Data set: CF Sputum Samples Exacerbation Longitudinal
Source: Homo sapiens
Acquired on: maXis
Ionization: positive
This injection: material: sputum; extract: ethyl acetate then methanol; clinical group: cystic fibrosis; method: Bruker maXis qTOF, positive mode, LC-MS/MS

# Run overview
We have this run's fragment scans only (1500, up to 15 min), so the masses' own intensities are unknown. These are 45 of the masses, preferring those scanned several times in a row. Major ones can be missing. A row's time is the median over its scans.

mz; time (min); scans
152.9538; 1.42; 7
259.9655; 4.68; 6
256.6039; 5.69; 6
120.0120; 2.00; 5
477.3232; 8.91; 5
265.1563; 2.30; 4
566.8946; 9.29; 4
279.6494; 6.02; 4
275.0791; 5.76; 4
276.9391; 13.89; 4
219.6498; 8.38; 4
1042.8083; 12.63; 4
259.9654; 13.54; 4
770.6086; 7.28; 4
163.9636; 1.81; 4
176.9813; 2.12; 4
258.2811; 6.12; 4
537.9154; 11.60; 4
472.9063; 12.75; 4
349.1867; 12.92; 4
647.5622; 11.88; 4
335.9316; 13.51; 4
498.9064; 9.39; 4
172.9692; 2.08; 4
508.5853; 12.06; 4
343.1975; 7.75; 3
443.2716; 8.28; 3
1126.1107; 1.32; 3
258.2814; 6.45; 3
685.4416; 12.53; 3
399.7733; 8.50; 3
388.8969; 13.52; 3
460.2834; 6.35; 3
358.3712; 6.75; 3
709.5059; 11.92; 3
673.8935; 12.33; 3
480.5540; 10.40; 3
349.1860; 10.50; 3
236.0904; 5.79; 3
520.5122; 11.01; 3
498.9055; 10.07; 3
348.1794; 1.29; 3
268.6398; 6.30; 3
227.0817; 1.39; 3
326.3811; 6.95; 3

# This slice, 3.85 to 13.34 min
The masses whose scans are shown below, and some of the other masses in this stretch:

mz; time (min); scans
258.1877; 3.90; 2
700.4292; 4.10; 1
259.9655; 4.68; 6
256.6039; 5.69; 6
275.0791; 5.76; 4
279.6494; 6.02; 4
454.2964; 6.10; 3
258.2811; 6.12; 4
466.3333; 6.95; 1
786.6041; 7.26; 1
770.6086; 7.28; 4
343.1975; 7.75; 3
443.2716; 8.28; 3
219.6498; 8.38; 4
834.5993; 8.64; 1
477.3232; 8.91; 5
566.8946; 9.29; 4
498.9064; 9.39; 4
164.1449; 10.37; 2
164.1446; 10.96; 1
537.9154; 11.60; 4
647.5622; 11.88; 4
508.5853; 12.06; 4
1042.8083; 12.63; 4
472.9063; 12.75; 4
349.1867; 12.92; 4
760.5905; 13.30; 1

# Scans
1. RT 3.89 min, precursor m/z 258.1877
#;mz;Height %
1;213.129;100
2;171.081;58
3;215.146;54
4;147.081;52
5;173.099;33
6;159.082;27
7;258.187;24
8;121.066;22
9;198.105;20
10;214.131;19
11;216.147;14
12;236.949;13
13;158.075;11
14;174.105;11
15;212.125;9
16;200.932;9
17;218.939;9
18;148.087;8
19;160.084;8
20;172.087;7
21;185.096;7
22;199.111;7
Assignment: Composition C17H24NO+; not identified further. (p = 1.00) Class: Morphinans.

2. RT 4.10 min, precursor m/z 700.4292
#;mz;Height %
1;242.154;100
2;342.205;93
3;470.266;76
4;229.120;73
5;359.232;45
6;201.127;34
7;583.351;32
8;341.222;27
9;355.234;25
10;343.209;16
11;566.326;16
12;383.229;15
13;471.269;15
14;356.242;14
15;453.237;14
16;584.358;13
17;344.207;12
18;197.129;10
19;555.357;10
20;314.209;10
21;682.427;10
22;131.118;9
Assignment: Composition C32H58N7O10+; not identified further. (p = 0.96) Class: Carboxylic acids and derivatives.

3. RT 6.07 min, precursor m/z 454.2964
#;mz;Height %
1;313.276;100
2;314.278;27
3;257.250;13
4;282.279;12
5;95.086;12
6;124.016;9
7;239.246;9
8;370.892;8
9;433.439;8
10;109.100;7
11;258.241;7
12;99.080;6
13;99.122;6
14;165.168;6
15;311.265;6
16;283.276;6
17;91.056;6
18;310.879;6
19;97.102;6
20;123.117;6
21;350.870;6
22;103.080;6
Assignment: Composition C21H45NO7P+; not identified further. (p = 0.92) Class: Glycerophospholipids.

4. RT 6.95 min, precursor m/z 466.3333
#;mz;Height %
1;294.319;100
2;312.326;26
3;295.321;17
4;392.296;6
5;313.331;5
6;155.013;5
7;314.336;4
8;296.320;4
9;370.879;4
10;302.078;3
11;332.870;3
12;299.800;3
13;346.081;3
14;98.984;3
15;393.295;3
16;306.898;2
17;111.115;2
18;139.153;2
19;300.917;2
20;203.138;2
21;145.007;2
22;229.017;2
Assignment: Likely formula C23H48NO6P ([M+H]+, ion C23H49NO6P+). (p = 0.94). Class: Glycerophospholipids.
Chance of each structure for C23H48NO6P [M+H]+:
- CCCCCCCCC=CCCCCCCCCNCCOP(=O)(O)OCC(O)CO (in silico) (9%)
- none of these (91%)

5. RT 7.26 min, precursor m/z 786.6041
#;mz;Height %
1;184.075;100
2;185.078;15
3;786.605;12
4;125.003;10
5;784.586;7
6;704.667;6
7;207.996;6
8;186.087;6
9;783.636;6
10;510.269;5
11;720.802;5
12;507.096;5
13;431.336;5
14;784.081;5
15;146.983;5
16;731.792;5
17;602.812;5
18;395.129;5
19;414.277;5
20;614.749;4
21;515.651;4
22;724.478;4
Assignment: Composition C44H85NO8P+; not identified further. (p = 0.92)

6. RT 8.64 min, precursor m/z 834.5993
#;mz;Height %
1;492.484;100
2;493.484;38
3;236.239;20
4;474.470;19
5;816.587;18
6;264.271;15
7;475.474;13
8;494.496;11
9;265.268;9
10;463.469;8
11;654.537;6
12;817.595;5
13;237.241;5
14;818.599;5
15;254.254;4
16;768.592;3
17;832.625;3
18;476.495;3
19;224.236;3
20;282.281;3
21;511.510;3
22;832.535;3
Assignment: Likely formula C44H83NO13 ([M+H]+, ion C44H84NO13+). (p = 0.95) Class: Sphingolipids.

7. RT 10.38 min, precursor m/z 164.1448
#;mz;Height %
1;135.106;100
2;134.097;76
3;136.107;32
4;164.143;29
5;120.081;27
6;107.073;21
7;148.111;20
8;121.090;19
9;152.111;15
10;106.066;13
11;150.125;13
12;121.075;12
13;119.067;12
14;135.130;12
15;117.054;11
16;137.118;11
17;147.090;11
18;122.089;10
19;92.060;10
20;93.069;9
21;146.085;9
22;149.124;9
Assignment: Likely formula C11H17N ([M+H]+, ion C11H18N+). (p = 0.94) Class: Pyridines and derivatives.

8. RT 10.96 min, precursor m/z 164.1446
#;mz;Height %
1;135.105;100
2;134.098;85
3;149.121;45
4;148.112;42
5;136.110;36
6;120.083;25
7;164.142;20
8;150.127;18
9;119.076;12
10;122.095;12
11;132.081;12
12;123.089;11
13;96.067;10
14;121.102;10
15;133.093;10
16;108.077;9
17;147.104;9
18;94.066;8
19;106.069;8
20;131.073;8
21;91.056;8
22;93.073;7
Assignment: Likely formula C11H17N ([M+H]+, ion C11H18N+). (p = 0.95)

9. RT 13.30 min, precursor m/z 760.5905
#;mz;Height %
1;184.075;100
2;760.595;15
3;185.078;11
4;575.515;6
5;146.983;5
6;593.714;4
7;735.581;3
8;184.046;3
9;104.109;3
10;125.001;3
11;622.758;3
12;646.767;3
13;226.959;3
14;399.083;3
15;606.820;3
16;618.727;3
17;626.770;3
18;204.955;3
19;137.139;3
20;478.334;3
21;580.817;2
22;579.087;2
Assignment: Lipid PC 34:1 (C42H82NO8P, [M+H]+); chains and positions are not fixed. (p = 1.00)

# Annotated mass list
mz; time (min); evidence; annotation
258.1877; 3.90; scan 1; C17H24NO+
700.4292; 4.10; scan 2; C32H58N7O10+
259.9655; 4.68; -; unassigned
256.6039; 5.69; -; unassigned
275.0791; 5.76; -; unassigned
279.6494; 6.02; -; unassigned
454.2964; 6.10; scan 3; C21H45NO7P+
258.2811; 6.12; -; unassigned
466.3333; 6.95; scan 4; probably C23H48NO6P [M+H]+
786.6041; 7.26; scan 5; C44H85NO8P+
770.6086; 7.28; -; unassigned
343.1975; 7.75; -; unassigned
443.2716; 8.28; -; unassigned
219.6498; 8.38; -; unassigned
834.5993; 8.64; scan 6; probably C44H83NO13 [M+H]+
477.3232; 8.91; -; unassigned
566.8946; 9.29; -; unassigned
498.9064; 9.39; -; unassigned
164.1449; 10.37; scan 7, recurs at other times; probably C11H17N [M+H]+ (perhaps background, or a peak's tail)
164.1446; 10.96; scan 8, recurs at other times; probably C11H17N [M+H]+ (perhaps background, or a peak's tail)
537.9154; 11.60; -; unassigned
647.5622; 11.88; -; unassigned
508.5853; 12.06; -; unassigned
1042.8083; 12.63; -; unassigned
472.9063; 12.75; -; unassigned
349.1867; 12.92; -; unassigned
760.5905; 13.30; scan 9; PC 34:1, C42H82NO8P [M+H]+